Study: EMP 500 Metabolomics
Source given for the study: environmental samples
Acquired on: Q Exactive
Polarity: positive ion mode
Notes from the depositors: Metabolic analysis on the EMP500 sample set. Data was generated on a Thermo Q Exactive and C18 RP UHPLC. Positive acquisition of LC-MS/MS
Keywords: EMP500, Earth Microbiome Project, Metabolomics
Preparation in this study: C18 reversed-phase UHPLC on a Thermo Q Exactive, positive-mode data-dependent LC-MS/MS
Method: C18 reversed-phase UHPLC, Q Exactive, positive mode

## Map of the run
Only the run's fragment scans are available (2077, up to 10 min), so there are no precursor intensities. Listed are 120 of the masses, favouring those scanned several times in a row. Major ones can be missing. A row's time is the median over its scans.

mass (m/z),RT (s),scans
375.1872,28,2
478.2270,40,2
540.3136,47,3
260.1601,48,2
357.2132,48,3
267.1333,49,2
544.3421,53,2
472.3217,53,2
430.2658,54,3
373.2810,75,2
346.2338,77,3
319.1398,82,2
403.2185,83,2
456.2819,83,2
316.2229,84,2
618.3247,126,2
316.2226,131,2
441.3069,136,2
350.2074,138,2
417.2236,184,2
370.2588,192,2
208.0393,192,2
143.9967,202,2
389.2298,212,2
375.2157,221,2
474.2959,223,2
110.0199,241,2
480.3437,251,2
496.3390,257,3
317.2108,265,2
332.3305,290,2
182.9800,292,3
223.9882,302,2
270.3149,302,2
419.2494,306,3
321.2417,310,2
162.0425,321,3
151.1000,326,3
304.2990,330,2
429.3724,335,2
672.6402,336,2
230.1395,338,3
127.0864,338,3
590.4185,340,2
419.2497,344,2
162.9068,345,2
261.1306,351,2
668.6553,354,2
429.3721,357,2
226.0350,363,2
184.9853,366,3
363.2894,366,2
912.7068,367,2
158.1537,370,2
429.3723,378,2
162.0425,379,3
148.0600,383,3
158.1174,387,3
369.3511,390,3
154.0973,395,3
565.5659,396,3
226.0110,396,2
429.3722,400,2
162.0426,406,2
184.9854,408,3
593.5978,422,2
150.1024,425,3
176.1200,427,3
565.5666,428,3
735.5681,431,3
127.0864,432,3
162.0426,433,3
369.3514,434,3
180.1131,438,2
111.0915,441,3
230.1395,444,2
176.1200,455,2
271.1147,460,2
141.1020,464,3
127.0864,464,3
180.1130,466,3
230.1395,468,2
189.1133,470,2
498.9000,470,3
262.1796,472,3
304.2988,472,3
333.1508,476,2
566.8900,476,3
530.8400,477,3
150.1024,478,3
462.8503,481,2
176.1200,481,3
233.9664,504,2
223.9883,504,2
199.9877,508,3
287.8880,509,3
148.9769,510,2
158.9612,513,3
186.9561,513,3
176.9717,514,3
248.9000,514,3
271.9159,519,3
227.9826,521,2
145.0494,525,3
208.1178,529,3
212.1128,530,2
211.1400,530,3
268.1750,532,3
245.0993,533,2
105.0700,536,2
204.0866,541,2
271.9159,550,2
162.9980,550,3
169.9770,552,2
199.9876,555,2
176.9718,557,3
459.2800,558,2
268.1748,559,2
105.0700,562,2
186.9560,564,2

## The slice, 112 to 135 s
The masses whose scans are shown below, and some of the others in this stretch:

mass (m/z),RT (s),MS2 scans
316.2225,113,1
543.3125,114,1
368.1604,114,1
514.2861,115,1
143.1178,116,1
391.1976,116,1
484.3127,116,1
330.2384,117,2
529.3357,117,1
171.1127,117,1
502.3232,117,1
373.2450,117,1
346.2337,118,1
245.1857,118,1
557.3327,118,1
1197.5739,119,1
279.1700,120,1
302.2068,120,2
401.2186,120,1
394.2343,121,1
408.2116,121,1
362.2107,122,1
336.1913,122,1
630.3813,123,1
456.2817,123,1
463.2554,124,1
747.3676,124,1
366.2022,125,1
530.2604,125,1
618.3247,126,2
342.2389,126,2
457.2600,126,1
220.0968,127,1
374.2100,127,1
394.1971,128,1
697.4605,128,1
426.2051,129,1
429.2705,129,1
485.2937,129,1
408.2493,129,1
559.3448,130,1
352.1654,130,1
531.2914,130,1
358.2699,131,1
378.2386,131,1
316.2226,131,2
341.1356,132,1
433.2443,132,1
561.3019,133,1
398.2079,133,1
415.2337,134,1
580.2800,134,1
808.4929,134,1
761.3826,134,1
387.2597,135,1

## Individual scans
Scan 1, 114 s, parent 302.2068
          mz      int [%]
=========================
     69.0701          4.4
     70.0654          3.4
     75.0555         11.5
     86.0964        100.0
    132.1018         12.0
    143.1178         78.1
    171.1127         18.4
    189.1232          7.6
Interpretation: C14H28N3O4+; most likely C14H27N3O4 as [M+H]+. No structure assigned. Estimated probability 0.99.
Peaks:
  m/z 69.0701 C5H9+
  m/z 75.0555 C2H7N2O+
  m/z 86.0964 C5H12N+
  m/z 132.1018 C6H14NO2+
  m/z 143.1178 C7H15N2O+
  m/z 171.1127 C8H15N2O2+
  m/z 189.1232 C8H17N2O3+
Chance of each structure for C14H27N3O4 [M+H]+:
  Gly-Ile-Ile, CCC(C)C(NC(=O)C(NC(=O)CN)C(C)CC)C(=O)O (17%)
  Gly-Leu-Ile, CCC(C)C(NC(=O)C(CC(C)C)NC(=O)CN)C(=O)O (5%)
  Gly-Ile-Leu, CCC(C)C(NC(=O)CN)C(=O)NC(CC(C)C)C(=O)O (4%)
  other (74%)

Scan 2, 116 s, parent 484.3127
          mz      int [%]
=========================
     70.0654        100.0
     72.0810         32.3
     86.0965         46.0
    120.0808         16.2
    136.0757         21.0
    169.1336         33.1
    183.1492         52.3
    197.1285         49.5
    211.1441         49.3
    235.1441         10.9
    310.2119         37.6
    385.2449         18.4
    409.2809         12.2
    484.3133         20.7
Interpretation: C23H42N5O6+; most likely C23H41N5O6 as [M+H]+. No structure assigned. Estimated probability 1.00.
Peaks:
  m/z 70.0654 C4H8N+
  m/z 72.0810 C4H10N+
  m/z 86.0965 C5H12N+
  m/z 120.0808 C8H10N+
  m/z 136.0757 C8H10NO+
  m/z 169.1336 C9H17N2O+
  m/z 183.1492 C10H19N2O+
  m/z 197.1285 C10H17N2O2+
  m/z 211.1441 C11H19N2O2+
  m/z 235.1441 C13H19N2O2+
  m/z 310.2119 C16H28N3O3+
  m/z 385.2449 C18H33N4O5+ (C5H9NO lost)
  m/z 409.2809 C21H37N4O4+ (C2H5NO2 lost)
  m/z 484.3133 C23H42N5O6+ precursor

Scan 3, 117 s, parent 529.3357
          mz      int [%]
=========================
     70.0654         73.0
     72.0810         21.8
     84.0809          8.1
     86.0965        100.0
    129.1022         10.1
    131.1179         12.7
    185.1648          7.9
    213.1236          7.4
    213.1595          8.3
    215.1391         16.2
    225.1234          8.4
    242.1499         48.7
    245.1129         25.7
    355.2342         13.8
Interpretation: C24H45N6O7+; most likely C24H44N6O7 as [M+H]+. No structure assigned. Estimated probability 0.92.
Peaks:
  m/z 70.0654 C4H8N+
  m/z 72.0810 C4H10N+
  m/z 84.0809 C5H10N+
  m/z 86.0965 C5H12N+
  m/z 129.1022 C6H13N2O+
  m/z 131.1179 C6H15N2O+
  m/z 185.1648 C10H21N2O+
  m/z 213.1236 C10H17N2O3+
  m/z 213.1595 C11H21N2O2+
  m/z 215.1391 C10H19N2O3+
  m/z 225.1234 C11H17N2O3+
  m/z 242.1499 C11H20N3O3+
  m/z 245.1129 C10H17N2O5+
  m/z 355.2342 C17H31N4O4+

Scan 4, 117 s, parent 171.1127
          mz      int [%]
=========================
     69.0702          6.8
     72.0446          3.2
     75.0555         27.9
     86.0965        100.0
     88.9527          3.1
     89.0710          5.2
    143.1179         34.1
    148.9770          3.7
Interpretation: The ion is C8H15N2O2+. Estimated probability 1.00. Likely class: Carboxylic acids and derivatives.
Peaks:
  m/z 69.0702 C5H9+
  m/z 75.0555 C2H7N2O+ (C6H8O lost)
  m/z 86.0965 C5H12N+ (C3H3NO2 lost)
  m/z 89.0710 C3H9N2O+ (C5H6O lost)
  m/z 143.1179 C7H15N2O+ (CO lost)

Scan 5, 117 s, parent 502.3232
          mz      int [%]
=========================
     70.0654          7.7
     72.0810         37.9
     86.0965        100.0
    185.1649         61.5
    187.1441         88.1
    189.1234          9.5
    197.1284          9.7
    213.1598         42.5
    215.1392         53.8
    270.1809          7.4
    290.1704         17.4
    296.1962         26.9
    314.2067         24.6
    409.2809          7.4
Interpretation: C23H44N5O7+; most likely C23H43N5O7 as [M+H]+. No structure assigned. Estimated probability 0.99.
Peaks:
  m/z 70.0654 C4H8N+
  m/z 72.0810 C4H10N+
  m/z 86.0965 C5H12N+
  m/z 185.1649 C10H21N2O+
  m/z 187.1441 C9H19N2O2+
  m/z 189.1234 C8H17N2O3+
  m/z 197.1284 C10H17N2O2+
  m/z 213.1598 C11H21N2O2+
  m/z 215.1392 C10H19N2O3+
  m/z 270.1809 C13H24N3O3+
  m/z 290.1704 C12H24N3O5+
  m/z 296.1962 C15H26N3O3+
  m/z 314.2067 C15H28N3O4+
  m/z 409.2809 C21H37N4O4+ (C2H7NO3 lost)

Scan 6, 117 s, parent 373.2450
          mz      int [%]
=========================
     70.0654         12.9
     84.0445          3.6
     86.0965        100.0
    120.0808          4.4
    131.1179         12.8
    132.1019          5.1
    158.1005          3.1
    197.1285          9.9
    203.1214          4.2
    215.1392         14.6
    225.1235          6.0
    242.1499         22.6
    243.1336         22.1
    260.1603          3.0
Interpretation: Tentatively Gln-Leu-Ile, CCC(C)C(NC(=O)C(CC(C)C)NC(=O)C(N)CCC(N)=O)C(=O)O or a related isomer (C17H32N4O5, [M+H]+). Estimated probability 0.51.
Peaks:
  m/z 70.0654 C4H8N+
  m/z 86.0965 C5H12N+
  m/z 120.0808 C8H10N+
  m/z 131.1179 C6H15N2O+
  m/z 132.1019 C6H14NO2+
  m/z 197.1285 C10H17N2O2+
  m/z 215.1392 C10H19N2O3+
  m/z 225.1235 C11H17N2O3+
  m/z 242.1499 C11H20N3O3+
  m/z 243.1336 C11H19N2O4+

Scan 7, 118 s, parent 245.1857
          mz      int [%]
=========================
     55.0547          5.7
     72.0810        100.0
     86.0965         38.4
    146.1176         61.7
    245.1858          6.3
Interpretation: C12H25N2O3+; most likely C12H24N2O3 as [M+H]+. No structure assigned. Estimated probability 1.00. Likely class: Carboxylic acids and derivatives.
Peaks:
  m/z 55.0547 C4H7+
  m/z 72.0810 C4H10N+
  m/z 86.0965 C5H12N+
  m/z 146.1176 C7H16NO2+ (C5H9NO lost)
  m/z 245.1858 C12H25N2O3+ precursor

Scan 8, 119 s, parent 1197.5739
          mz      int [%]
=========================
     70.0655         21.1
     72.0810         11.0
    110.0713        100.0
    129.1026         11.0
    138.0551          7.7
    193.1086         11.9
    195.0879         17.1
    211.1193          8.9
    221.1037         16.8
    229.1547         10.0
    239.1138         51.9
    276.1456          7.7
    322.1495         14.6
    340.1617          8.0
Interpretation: Ion formula probably C55H81N12O18+. Estimated probability 0.56.
Peaks:
  m/z 70.0655 C4H8N+
  m/z 72.0810 C4H10N+
  m/z 110.0713 C5H8N3+
  m/z 129.1026 C6H13N2O+
  m/z 138.0551 C7H8NO2+
  m/z 193.1086 C9H13N4O+
  m/z 195.0879 C8H11N4O2+
  m/z 211.1193 C9H15N4O2+
  m/z 221.1037 C10H13N4O2+
  m/z 229.1547 C11H21N2O3+
  m/z 239.1138 C10H15N4O3+
  m/z 276.1456 C13H18N5O2+

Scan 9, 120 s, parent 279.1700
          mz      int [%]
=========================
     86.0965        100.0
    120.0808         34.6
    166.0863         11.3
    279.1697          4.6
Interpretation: Tentatively H-Leu-Phe-OH, CC(C)CC(N)C(=O)NC(Cc1ccccc1)C(=O)O or a related isomer (C15H22N2O3, [M+H]+). Estimated probability 0.53.
Peaks:
  m/z 86.0965 C5H12N+
  m/z 120.0808 C8H10N+
  m/z 166.0863 C9H12NO2+
  m/z 279.1697 C15H23N2O3+ precursor

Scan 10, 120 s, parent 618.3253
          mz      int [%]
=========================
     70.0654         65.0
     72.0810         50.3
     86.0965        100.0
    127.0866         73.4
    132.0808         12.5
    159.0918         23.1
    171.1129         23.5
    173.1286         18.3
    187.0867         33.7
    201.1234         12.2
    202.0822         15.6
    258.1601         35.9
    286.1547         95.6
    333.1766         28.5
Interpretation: C29H44N7O8+; most likely C29H43N7O8 as [M+H]+. No structure assigned. Estimated probability 0.97. Likely class: Polypeptides.
Peaks:
  m/z 70.0654 C4H8N+
  m/z 72.0810 C4H10N+
  m/z 86.0965 C5H12N+
  m/z 127.0866 C6H11N2O+
  m/z 132.0808 C9H10N+
  m/z 159.0918 C10H11N2+
  m/z 171.1129 C8H15N2O2+
  m/z 173.1286 C8H17N2O2+
  m/z 187.0867 C11H11N2O+
  m/z 201.1234 C9H17N2O3+
  m/z 202.0822 C7H12N3O4+
  m/z 258.1601 C15H20N3O+
  m/z 286.1547 C16H20N3O2+
  m/z 333.1766 C13H25N4O6+

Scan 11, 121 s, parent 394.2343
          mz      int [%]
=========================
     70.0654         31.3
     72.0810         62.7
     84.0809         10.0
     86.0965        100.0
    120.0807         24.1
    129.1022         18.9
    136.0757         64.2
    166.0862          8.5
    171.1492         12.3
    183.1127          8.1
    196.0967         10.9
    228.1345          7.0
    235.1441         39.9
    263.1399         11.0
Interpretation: Tentatively Tyr-Val-Ile, CCC(C)C(NC(=O)C(NC(=O)C(N)Cc1ccc(O)cc1)C(C)C)C(=O)O or a related isomer (C20H31N3O5, [M+H]+). Estimated probability 0.51.
Peaks:
  m/z 70.0654 C4H8N+
  m/z 72.0810 C4H10N+
  m/z 84.0809 C5H10N+
  m/z 86.0965 C5H12N+
  m/z 120.0807 C8H10N+
  m/z 129.1022 C6H13N2O+
  m/z 136.0757 C8H10NO+
  m/z 166.0862 C9H12NO2+
  m/z 171.1492 C9H19N2O+
  m/z 183.1127 C9H15N2O2+
  m/z 196.0967 C10H14NO3+
  m/z 228.1345 C10H18N3O3+
  m/z 235.1441 C13H19N2O2+
  m/z 263.1399 C14H19N2O3+
Chance of each structure for C20H31N3O5 [M+H]+:
  Tyr-Val-Ile, CCC(C)C(NC(=O)C(NC(=O)C(N)Cc1ccc(O)cc1)C(C)C)C(=O)O (20%)
  Tyr-Val-Leu, CC(C)CC(NC(=O)C(NC(=O)C(N)Cc1ccc(O)cc1)C(C)C)C(=O)O (4%)
  other (76%)

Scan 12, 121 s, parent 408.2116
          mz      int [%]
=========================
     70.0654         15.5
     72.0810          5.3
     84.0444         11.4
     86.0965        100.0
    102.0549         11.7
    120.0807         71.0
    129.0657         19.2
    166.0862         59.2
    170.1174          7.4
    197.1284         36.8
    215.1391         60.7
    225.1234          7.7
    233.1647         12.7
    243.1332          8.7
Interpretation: Tentatively Glu-Ile-Phe, CCC(C)C(NC(=O)C(N)CCC(=O)O)C(=O)NC(Cc1ccccc1)C(=O)O or a related isomer (C20H29N3O6, [M+H]+). Estimated probability 0.53.
Peaks:
  m/z 70.0654 C4H8N+
  m/z 72.0810 C4H10N+
  m/z 84.0444 C4H6NO+
  m/z 86.0965 C5H12N+
  m/z 102.0549 C4H8NO2+
  m/z 120.0807 C8H10N+
  m/z 129.0657 C5H9N2O2+
  m/z 166.0862 C9H12NO2+
  m/z 170.1174 C9H16NO2+
  m/z 197.1284 C10H17N2O2+
  m/z 215.1391 C10H19N2O3+
  m/z 225.1234 C11H17N2O3+
  m/z 233.1647 C14H21N2O+
  m/z 243.1332 C11H19N2O4+

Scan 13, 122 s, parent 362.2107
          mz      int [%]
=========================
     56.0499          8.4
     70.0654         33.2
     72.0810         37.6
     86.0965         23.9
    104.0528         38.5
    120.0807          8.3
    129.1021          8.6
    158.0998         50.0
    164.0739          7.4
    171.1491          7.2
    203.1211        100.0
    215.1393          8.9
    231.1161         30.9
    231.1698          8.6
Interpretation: C16H32N3O4S+; most likely C16H31N3O4S as [M+H]+. No structure assigned. Estimated probability 0.98.
Peaks:
  m/z 56.0499 C3H6N+
  m/z 70.0654 C4H8N+
  m/z 72.0810 C4H10N+
  m/z 86.0965 C5H12N+
  m/z 104.0528 C4H10NS+
  m/z 120.0807 C8H10N+
  m/z 129.1021 C6H13N2O+
  m/z 158.0998 C8H16NS+
  m/z 164.0739 C6H14NO2S+
  m/z 171.1491 C9H19N2O+
  m/z 203.1211 C9H19N2OS+
  m/z 215.1393 C10H19N2O3+
  m/z 231.1161 C10H19N2O2S+
  m/z 231.1698 C11H23N2O3+

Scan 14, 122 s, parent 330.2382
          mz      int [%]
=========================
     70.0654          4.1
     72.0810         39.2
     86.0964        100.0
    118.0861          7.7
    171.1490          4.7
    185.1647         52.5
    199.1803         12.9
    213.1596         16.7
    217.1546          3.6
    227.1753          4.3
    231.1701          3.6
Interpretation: Tentatively Val-Val-Ile, CCC(C)C(NC(=O)C(NC(=O)C(N)C(C)C)C(C)C)C(=O)O or a related isomer (C16H31N3O4, [M+H]+). Estimated probability 0.52.
Peaks:
  m/z 70.0654 C4H8N+
  m/z 72.0810 C4H10N+
  m/z 86.0964 C5H12N+
  m/z 118.0861 C5H12NO2+
  m/z 171.1490 C9H19N2O+
  m/z 185.1647 C10H21N2O+
  m/z 199.1803 C11H23N2O+
  m/z 213.1596 C11H21N2O2+
  m/z 227.1753 C12H23N2O2+
Chance of each structure for C16H31N3O4 [M+H]+:
  Val-Val-Ile, CCC(C)C(NC(=O)C(NC(=O)C(N)C(C)C)C(C)C)C(=O)O (21%)
  Val-Ile-Val, CCC(C)C(NC(=O)C(N)C(C)C)C(=O)NC(C(=O)O)C(C)C (13%)
  other (66%)

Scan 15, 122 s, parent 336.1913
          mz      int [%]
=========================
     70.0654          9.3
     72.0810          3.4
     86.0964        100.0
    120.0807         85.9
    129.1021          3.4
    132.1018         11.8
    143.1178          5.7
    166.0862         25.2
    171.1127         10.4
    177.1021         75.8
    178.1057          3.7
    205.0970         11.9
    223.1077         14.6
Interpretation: Tentatively Gly-Leu-Phe, CC(C)CC(NC(=O)CN)C(=O)NC(Cc1ccccc1)C(=O)O or a related isomer (C17H25N3O4, [M+H]+). Estimated probability 0.52.
Peaks:
  m/z 70.0654 C4H8N+
  m/z 86.0964 C5H12N+
  m/z 120.0807 C8H10N+
  m/z 132.1018 C6H14NO2+
  m/z 143.1178 C7H15N2O+
  m/z 166.0862 C9H12NO2+
  m/z 171.1127 C8H15N2O2+
  m/z 177.1021 C10H13N2O+
  m/z 205.0970 C11H13N2O2+
  m/z 223.1077 C11H15N2O3+
Chance of each structure for C17H25N3O4 [M+H]+:
  Gly-Leu-Phe, CC(C)CC(NC(=O)CN)C(=O)NC(Cc1ccccc1)C(=O)O (29%)
  Gly-Phe-Leu, CC(C)CC(NC(=O)C(Cc1ccccc1)NC(=O)CN)C(=O)O (5%)
  Gly-Phe-Ile, CCC(C)C(NC(=O)C(Cc1ccccc1)NC(=O)CN)C(=O)O (5%)
  Gly-Ile-Phe, CCC(C)C(NC(=O)CN)C(=O)NC(Cc1ccccc1)C(=O)O (5%)
  other (56%)

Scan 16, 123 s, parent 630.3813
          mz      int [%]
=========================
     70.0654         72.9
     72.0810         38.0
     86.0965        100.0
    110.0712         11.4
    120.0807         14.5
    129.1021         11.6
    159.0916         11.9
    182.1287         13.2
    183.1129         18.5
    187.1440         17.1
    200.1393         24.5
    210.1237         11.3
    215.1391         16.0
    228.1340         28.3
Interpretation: Ion formula probably C28H52N7O9+. This spectrum alone may not be enough to confirm it. Estimated probability 0.52.
Peaks:
  m/z 70.0654 C4H8N+
  m/z 72.0810 C4H10N+
  m/z 86.0965 C5H12N+
  m/z 110.0712 C5H8N3+
  m/z 120.0807 C8H10N+
  m/z 129.1021 C6H13N2O+
  m/z 159.0916 C10H11N2+
  m/z 182.1287 C9H16N3O+
  m/z 183.1129 C9H15N2O2+
  m/z 187.1440 C9H19N2O2+
  m/z 200.1393 C9H18N3O2+
  m/z 210.1237 C10H16N3O2+
  m/z 215.1391 C10H19N2O3+
  m/z 228.1340 C10H18N3O3+

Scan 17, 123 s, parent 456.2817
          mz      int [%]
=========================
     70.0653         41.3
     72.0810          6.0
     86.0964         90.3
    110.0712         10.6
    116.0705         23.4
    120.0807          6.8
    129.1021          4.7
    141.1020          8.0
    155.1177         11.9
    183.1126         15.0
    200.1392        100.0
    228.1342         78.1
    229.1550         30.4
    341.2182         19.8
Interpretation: C21H38N5O6+; most likely C21H37N5O6 as [M+H]+. No structure assigned. Estimated probability 0.99.
Peaks:
  m/z 70.0653 C4H8N+
  m/z 72.0810 C4H10N+
  m/z 86.0964 C5H12N+
  m/z 110.0712 C5H8N3+
  m/z 116.0705 C5H10NO2+
  m/z 120.0807 C8H10N+
  m/z 129.1021 C6H13N2O+
  m/z 141.1020 C7H13N2O+
  m/z 155.1177 C8H15N2O+
  m/z 183.1126 C9H15N2O2+
  m/z 200.1392 C9H18N3O2+
  m/z 228.1342 C10H18N3O3+
  m/z 229.1550 C11H21N2O3+
  m/z 341.2182 C16H29N4O4+

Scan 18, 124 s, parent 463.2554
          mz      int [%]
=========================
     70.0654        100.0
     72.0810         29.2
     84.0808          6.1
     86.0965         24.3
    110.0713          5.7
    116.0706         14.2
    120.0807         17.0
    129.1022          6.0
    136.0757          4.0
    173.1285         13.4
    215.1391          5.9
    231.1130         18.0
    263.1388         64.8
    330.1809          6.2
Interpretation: C23H35N4O6+; most likely C23H34N4O6 as [M+H]+. No structure assigned. Estimated probability 0.78.
Peaks:
  m/z 70.0654 C4H8N+
  m/z 72.0810 C4H10N+
  m/z 84.0808 C5H10N+
  m/z 86.0965 C5H12N+
  m/z 110.0713 C5H8N3+
  m/z 116.0706 C5H10NO2+
  m/z 120.0807 C8H10N+
  m/z 129.1022 C6H13N2O+
  m/z 136.0757 C8H10NO+
  m/z 173.1285 C8H17N2O2+
  m/z 215.1391 C10H19N2O3+
  m/z 231.1130 C13H15N2O2+
  m/z 263.1388 C14H19N2O3+
  m/z 330.1809 C18H24N3O3+

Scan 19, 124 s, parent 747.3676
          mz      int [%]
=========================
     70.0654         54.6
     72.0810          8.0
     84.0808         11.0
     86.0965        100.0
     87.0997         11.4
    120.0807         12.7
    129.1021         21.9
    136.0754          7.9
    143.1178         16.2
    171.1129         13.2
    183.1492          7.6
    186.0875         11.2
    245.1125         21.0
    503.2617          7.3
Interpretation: By mass alone: 171.1129 C8H15N2O2+, 143.1178 C7H15N2O+, 136.0754 C8H10NO+, 129.1021 C6H13N2O+, 120.0807 C8H10N+, 86.0965 C5H12N+, 84.0808 C5H10N+, 72.0810 C4H10N+, 70.0654 C4H8N+. Possible markers: 86.0965 (leucine or isoleucine immonium), 70.0654 (proline immonium).

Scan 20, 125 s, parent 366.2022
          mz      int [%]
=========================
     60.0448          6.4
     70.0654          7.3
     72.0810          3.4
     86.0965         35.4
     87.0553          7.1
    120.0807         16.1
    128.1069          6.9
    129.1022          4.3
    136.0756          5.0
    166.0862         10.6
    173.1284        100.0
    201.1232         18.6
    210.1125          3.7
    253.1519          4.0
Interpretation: Tentatively Ser-Leu-Phe, CC(C)CC(NC(=O)C(N)CO)C(=O)NC(Cc1ccccc1)C(=O)O or a related isomer (C18H27N3O5, [M+H]+). Estimated probability 0.53. Likely class: Polypeptides.
Peaks:
  m/z 60.0448 C2H6NO+
  m/z 70.0654 C4H8N+
  m/z 86.0965 C5H12N+
  m/z 87.0553 C3H7N2O+
  m/z 120.0807 C8H10N+
  m/z 128.1069 C7H14NO+
  m/z 129.1022 C6H13N2O+
  m/z 136.0756 C8H10NO+
  m/z 166.0862 C9H12NO2+
  m/z 173.1284 C8H17N2O2+
  m/z 201.1232 C9H17N2O3+
Chance of each structure for C18H27N3O5 [M+H]+:
  Ser-Leu-Phe, CC(C)CC(NC(=O)C(N)CO)C(=O)NC(Cc1ccccc1)C(=O)O (26%)
  Ser-Ile-Phe, CCC(C)C(NC(=O)C(N)CO)C(=O)NC(Cc1ccccc1)C(=O)O (7%)
  other (67%)

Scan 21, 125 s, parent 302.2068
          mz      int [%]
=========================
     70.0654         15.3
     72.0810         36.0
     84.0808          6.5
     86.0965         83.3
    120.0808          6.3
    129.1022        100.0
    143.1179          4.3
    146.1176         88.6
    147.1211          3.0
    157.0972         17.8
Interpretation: C14H28N3O4+; most likely C14H27N3O4 as [M+H]+. No structure assigned. Estimated probability 0.97.
Peaks:
  m/z 70.0654 C4H8N+
  m/z 72.0810 C4H10N+
  m/z 84.0808 C5H10N+
  m/z 86.0965 C5H12N+
  m/z 120.0808 C8H10N+
  m/z 129.1022 C6H13N2O+
  m/z 143.1179 C7H15N2O+
  m/z 146.1176 C7H16NO2+
  m/z 157.0972 C7H13N2O2+

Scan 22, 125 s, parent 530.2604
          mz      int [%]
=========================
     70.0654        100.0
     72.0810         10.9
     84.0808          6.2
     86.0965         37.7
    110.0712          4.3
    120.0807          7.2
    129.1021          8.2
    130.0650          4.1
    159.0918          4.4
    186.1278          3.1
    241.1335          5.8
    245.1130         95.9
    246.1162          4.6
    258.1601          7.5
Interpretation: The ion is C26H36N5O7+. Estimated probability 0.99.
Peaks:
  m/z 70.0654 C4H8N+
  m/z 72.0810 C4H10N+
  m/z 84.0808 C5H10N+
  m/z 86.0965 C5H12N+
  m/z 110.0712 C5H8N3+
  m/z 120.0807 C8H10N+
  m/z 129.1021 C6H13N2O+
  m/z 130.0650 C9H8N+
  m/z 159.0918 C10H11N2+
  m/z 241.1335 C15H17N2O+
  m/z 245.1130 C10H17N2O5+
  m/z 258.1601 C15H20N3O+

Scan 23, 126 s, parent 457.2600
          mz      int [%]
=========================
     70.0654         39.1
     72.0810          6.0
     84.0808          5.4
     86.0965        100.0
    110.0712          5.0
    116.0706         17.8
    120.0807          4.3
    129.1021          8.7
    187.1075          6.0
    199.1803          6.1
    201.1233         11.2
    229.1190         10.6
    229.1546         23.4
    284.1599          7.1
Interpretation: By mass alone: 129.1021 C6H13N2O+, 116.0706 C5H10NO2+, 110.0712 C5H8N3+, 86.0965 C5H12N+, 84.0808 C5H10N+, 72.0810 C4H10N+, 70.0654 C4H8N+. Possible markers: 86.0965 (leucine or isoleucine immonium), 70.0654 (proline immonium).

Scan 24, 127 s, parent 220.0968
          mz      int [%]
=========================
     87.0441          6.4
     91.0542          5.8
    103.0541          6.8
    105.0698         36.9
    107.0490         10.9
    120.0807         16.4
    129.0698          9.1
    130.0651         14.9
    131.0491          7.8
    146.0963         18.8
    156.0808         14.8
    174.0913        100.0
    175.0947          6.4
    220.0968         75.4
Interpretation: The ion is C12H14NO3+. Estimated probability 0.98.
Peaks:
  m/z 87.0441 C4H7O2+
  m/z 91.0542 C7H7+
  m/z 103.0541 C8H7+
  m/z 105.0698 C8H9+
  m/z 107.0490 C7H7O+
  m/z 120.0807 C8H10N+
  m/z 129.0698 C10H9+ (C2H5NO3 lost)
  m/z 130.0651 C9H8N+ (C3H6O3 lost)
  m/z 131.0491 C9H7O+ (C3H7NO2 lost)
  m/z 146.0963 C10H12N+ (C2H2O3 lost)
  m/z 156.0808 C11H10N+ (CH2O2 + H2O lost)
  m/z 174.0913 C11H12NO+ (CH2O2 lost)
  m/z 220.0968 C12H14NO3+ precursor

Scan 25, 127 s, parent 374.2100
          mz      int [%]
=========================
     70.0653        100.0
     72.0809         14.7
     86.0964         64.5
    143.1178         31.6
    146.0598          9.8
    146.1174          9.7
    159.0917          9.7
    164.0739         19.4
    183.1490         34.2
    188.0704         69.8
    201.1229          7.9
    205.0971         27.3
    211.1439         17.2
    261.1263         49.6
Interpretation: C17H32N3O4S+; most likely C17H31N3O4S as [M+H]+. No structure assigned. Estimated probability 0.79.
Peaks:
  m/z 70.0653 C4H8N+
  m/z 72.0809 C4H10N+
  m/z 86.0964 C5H12N+
  m/z 143.1178 C7H15N2O+
  m/z 146.0598 C9H8NO+
  m/z 146.1174 C7H16NO2+
  m/z 159.0917 C10H11N2+
  m/z 164.0739 C6H14NO2S+
  m/z 183.1490 C10H19N2O+
  m/z 188.0704 C11H10NO2+
  m/z 201.1229 C9H17N2O3+
  m/z 205.0971 C11H13N2O2+
  m/z 211.1439 C11H19N2O2+
  m/z 261.1263 C11H21N2O3S+

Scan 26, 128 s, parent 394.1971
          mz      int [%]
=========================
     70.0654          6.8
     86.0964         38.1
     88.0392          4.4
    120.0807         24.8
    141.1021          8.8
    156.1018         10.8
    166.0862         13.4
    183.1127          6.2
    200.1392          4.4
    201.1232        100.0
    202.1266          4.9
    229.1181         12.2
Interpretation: Tentatively Asp-Ile-Phe, CCC(C)C(NC(=O)C(N)CC(=O)O)C(=O)NC(Cc1ccccc1)C(=O)O or a related isomer (C19H27N3O6, [M+H]+). Estimated probability 0.52.
Peaks:
  m/z 70.0654 C4H8N+
  m/z 86.0964 C5H12N+
  m/z 88.0392 C3H6NO2+
  m/z 120.0807 C8H10N+
  m/z 141.1021 C7H13N2O+
  m/z 156.1018 C8H14NO2+
  m/z 166.0862 C9H12NO2+
  m/z 183.1127 C9H15N2O2+
  m/z 200.1392 C9H18N3O2+
  m/z 201.1232 C9H17N2O3+
  m/z 229.1181 C10H17N2O4+

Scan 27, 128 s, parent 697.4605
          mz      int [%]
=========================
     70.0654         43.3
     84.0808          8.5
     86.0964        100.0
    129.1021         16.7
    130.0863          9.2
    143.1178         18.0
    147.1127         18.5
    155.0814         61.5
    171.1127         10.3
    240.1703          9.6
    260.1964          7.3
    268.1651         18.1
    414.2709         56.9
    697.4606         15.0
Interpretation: By mass alone: 171.1127 C8H15N2O2+, 155.0814 C7H11N2O2+, 147.1127 C6H15N2O2+, 143.1178 C7H15N2O+, 130.0863 C6H12NO2+, 129.1021 C6H13N2O+, 86.0964 C5H12N+, 84.0808 C5H10N+, 70.0654 C4H8N+. Possible markers: 86.0964 (leucine or isoleucine immonium), 70.0654 (proline immonium).

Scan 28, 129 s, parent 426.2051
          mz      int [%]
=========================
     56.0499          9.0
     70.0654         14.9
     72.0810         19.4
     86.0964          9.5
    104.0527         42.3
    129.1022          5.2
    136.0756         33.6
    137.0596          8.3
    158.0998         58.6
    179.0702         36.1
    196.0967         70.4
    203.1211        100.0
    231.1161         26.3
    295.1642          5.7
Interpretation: C20H32N3O5S+; most likely C20H31N3O5S as [M+H]+. No structure assigned. Estimated probability 1.00.
Peaks:
  m/z 56.0499 C3H6N+
  m/z 70.0654 C4H8N+
  m/z 72.0810 C4H10N+
  m/z 86.0964 C5H12N+
  m/z 104.0527 C4H10NS+
  m/z 129.1022 C6H13N2O+
  m/z 136.0756 C8H10NO+
  m/z 137.0596 C8H9O2+
  m/z 158.0998 C8H16NS+
  m/z 179.0702 C10H11O3+
  m/z 196.0967 C10H14NO3+
  m/z 203.1211 C9H19N2OS+
  m/z 295.1642 C15H23N2O4+
Chance of each structure for C20H31N3O5S [M+H]+:
  COC(=O)C(Cc1ccc(O)cc1)NC(=O)C(NC(=O)C(N)CCSC)C(C)C (in silico) (25%)
  other (75%)

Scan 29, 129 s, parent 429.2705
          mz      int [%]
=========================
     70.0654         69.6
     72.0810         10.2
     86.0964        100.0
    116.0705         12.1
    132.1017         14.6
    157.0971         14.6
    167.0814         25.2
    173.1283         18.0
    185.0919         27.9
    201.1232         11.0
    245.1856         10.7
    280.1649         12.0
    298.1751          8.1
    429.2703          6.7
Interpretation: C20H37N4O6+; most likely C20H36N4O6 as [M+H]+. No structure assigned. Estimated probability 0.95.
Peaks:
  m/z 70.0654 C4H8N+
  m/z 72.0810 C4H10N+
  m/z 86.0964 C5H12N+
  m/z 116.0705 C5H10NO2+
  m/z 132.1017 C6H14NO2+
  m/z 157.0971 C7H13N2O2+
  m/z 167.0814 C8H11N2O2+
  m/z 173.1283 C8H17N2O2+
  m/z 185.0919 C8H13N2O3+
  m/z 201.1232 C9H17N2O3+
  m/z 245.1856 C12H25N2O3+
  m/z 280.1649 C14H22N3O3+
  m/z 298.1751 C14H24N3O4+
  m/z 429.2703 C20H37N4O6+ precursor

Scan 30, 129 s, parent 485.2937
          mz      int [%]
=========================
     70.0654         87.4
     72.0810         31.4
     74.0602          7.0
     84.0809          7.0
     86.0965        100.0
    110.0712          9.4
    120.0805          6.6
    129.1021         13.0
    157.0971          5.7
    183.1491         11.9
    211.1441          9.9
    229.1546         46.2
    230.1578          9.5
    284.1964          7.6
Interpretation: By mass alone: 157.0971 C7H13N2O2+, 129.1021 C6H13N2O+, 120.0805 C8H10N+, 110.0712 C5H8N3+, 86.0965 C5H12N+, 84.0809 C5H10N+, 74.0602 C3H8NO+, 72.0810 C4H10N+, 70.0654 C4H8N+. Possible markers: 86.0965 (leucine or isoleucine immonium), 70.0654 (proline immonium).

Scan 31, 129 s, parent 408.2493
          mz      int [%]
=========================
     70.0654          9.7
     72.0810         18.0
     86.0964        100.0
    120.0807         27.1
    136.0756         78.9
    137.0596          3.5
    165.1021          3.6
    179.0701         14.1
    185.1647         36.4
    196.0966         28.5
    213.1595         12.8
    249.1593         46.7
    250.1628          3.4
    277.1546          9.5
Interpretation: Tentatively Tyr-Leu-Ile, CCC(C)C(NC(=O)C(CC(C)C)NC(=O)C(N)Cc1ccc(O)cc1)C(=O)O or a related isomer (C21H33N3O5, [M+H]+). Estimated probability 0.52.
Peaks:
  m/z 70.0654 C4H8N+
  m/z 72.0810 C4H10N+
  m/z 86.0964 C5H12N+
  m/z 120.0807 C8H10N+
  m/z 136.0756 C8H10NO+
  m/z 179.0701 C10H11O3+
  m/z 185.1647 C10H21N2O+
  m/z 196.0966 C10H14NO3+
  m/z 213.1595 C11H21N2O2+
  m/z 249.1593 C14H21N2O2+
  m/z 277.1546 C15H21N2O3+

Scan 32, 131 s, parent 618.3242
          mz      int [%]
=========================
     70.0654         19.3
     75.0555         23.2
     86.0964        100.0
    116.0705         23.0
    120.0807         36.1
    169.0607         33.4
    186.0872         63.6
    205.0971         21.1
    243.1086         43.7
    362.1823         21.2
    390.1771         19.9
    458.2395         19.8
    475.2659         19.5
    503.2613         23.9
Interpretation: C29H44N7O8+; most likely C29H43N7O8 as [M+H]+. No structure assigned. Estimated probability 1.00. Likely class: Polypeptides.
Peaks:
  m/z 70.0654 C4H8N+
  m/z 75.0555 C2H7N2O+
  m/z 86.0964 C5H12N+
  m/z 116.0705 C5H10NO2+
  m/z 120.0807 C8H10N+
  m/z 169.0607 C7H9N2O3+
  m/z 186.0872 C7H12N3O3+
  m/z 205.0971 C11H13N2O2+
  m/z 243.1086 C9H15N4O4+
  m/z 390.1771 C18H24N5O5+
  m/z 458.2395 C23H32N5O5+
  m/z 475.2659 C23H35N6O5+
  m/z 503.2613 C24H35N6O6+

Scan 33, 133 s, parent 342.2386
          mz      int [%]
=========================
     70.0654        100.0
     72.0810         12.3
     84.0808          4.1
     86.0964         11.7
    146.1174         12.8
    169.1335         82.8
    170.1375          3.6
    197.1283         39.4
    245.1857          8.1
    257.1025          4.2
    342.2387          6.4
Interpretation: C17H32N3O4+; most likely C17H31N3O4 as [M+H]+. No structure assigned. Estimated probability 0.99.
Peaks:
  m/z 70.0654 C4H8N+
  m/z 72.0810 C4H10N+
  m/z 84.0808 C5H10N+
  m/z 86.0964 C5H12N+
  m/z 146.1174 C7H16NO2+
  m/z 169.1335 C9H17N2O+
  m/z 197.1283 C10H17N2O2+
  m/z 245.1857 C12H25N2O3+ (C5H7NO lost)
  m/z 342.2387 C17H32N3O4+ precursor
Chance of each structure for C17H31N3O4 [M+H]+:
  COC(=O)C(CC(C)C)NC(=O)C(NC(=O)C1CCCN1)C(C)C (in silico) (13%)
  CCC(C)C(NC(=O)C(NC(=O)C1CCCN1)C(C)C)C(=O)OC (in silico) (11%)
  other (76%)

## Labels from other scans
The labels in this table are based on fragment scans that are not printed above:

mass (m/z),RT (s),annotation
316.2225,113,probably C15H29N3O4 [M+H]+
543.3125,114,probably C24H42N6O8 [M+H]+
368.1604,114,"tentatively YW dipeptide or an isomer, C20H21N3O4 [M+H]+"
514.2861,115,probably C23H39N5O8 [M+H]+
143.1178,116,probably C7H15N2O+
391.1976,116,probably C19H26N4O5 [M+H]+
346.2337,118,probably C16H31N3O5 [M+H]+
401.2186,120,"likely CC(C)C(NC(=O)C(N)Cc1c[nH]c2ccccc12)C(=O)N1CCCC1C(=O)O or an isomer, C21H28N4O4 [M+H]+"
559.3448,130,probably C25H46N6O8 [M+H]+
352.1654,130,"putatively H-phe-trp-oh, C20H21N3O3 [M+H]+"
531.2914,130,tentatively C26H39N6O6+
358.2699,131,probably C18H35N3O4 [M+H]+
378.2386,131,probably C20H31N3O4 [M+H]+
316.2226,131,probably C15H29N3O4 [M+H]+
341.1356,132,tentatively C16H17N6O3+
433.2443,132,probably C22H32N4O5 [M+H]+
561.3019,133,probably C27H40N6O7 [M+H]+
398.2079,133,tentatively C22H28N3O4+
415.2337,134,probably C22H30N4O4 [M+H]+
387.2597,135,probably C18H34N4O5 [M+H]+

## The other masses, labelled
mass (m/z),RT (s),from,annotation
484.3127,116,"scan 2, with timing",probably [M+H-H2O]+ of the molecule that gives 502.3232 (C23H43N5O7)
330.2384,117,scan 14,"tentatively Val-Val-Ile or an isomer, C16H31N3O4 [M+H]+"
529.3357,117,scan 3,probably C24H44N6O7 [M+H]+
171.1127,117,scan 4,C8H15N2O2+
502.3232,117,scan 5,probably C23H43N5O7 [M+H]+
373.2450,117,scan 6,"tentatively Gln-Leu-Ile or an isomer, C17H32N4O5 [M+H]+"
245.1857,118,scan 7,probably C12H24N2O3 [M+H]+
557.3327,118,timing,probably [2M+H]+ of the molecule that gives 279.1700 (tentatively H-Leu-Phe-OH or an isomer)
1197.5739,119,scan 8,tentatively C55H81N12O18+
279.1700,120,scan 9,"tentatively H-Leu-Phe-OH or an isomer, C15H22N2O3 [M+H]+"
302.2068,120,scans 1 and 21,probably C14H27N3O4 [M+H]+
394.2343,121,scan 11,"tentatively Tyr-Val-Ile or an isomer, C20H31N3O5 [M+H]+"
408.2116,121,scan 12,"tentatively Glu-Ile-Phe or an isomer, C20H29N3O6 [M+H]+"
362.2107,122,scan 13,probably C16H31N3O4S [M+H]+
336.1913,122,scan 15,"tentatively Gly-Leu-Phe or an isomer, C17H25N3O4 [M+H]+"
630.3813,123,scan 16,tentatively C28H52N7O9+
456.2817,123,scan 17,probably C21H37N5O6 [M+H]+
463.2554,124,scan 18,probably C23H34N4O6 [M+H]+
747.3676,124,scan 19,not assigned
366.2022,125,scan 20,"tentatively Ser-Leu-Phe or an isomer, C18H27N3O5 [M+H]+"
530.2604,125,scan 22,C26H36N5O7+
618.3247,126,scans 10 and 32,probably C29H43N7O8 [M+H]+
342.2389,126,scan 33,probably C17H31N3O4 [M+H]+
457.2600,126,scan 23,not assigned
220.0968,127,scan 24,C12H14NO3+
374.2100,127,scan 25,probably C17H31N3O4S [M+H]+
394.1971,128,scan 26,"tentatively Asp-Ile-Phe or an isomer, C19H27N3O6 [M+H]+"
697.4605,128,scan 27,not assigned
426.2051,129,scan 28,probably C20H31N3O5S [M+H]+
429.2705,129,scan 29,probably C20H36N4O6 [M+H]+
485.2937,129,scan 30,not assigned
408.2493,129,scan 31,"tentatively Tyr-Leu-Ile or an isomer, C21H33N3O5 [M+H]+"
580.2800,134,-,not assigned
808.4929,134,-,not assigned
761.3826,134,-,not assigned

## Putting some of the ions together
- At 117 s, 2 masses probably come from one molecule, C23H43N5O7: 502.3232 [M+H]+ and 484.3127 [M+H-H2O]+.
- At 120 s, 2 masses probably come from one molecule, tentatively H-Leu-Phe-OH or an isomer (C15H22N2O3): 279.1700 [M+H]+ and 557.3327 [2M+H]+.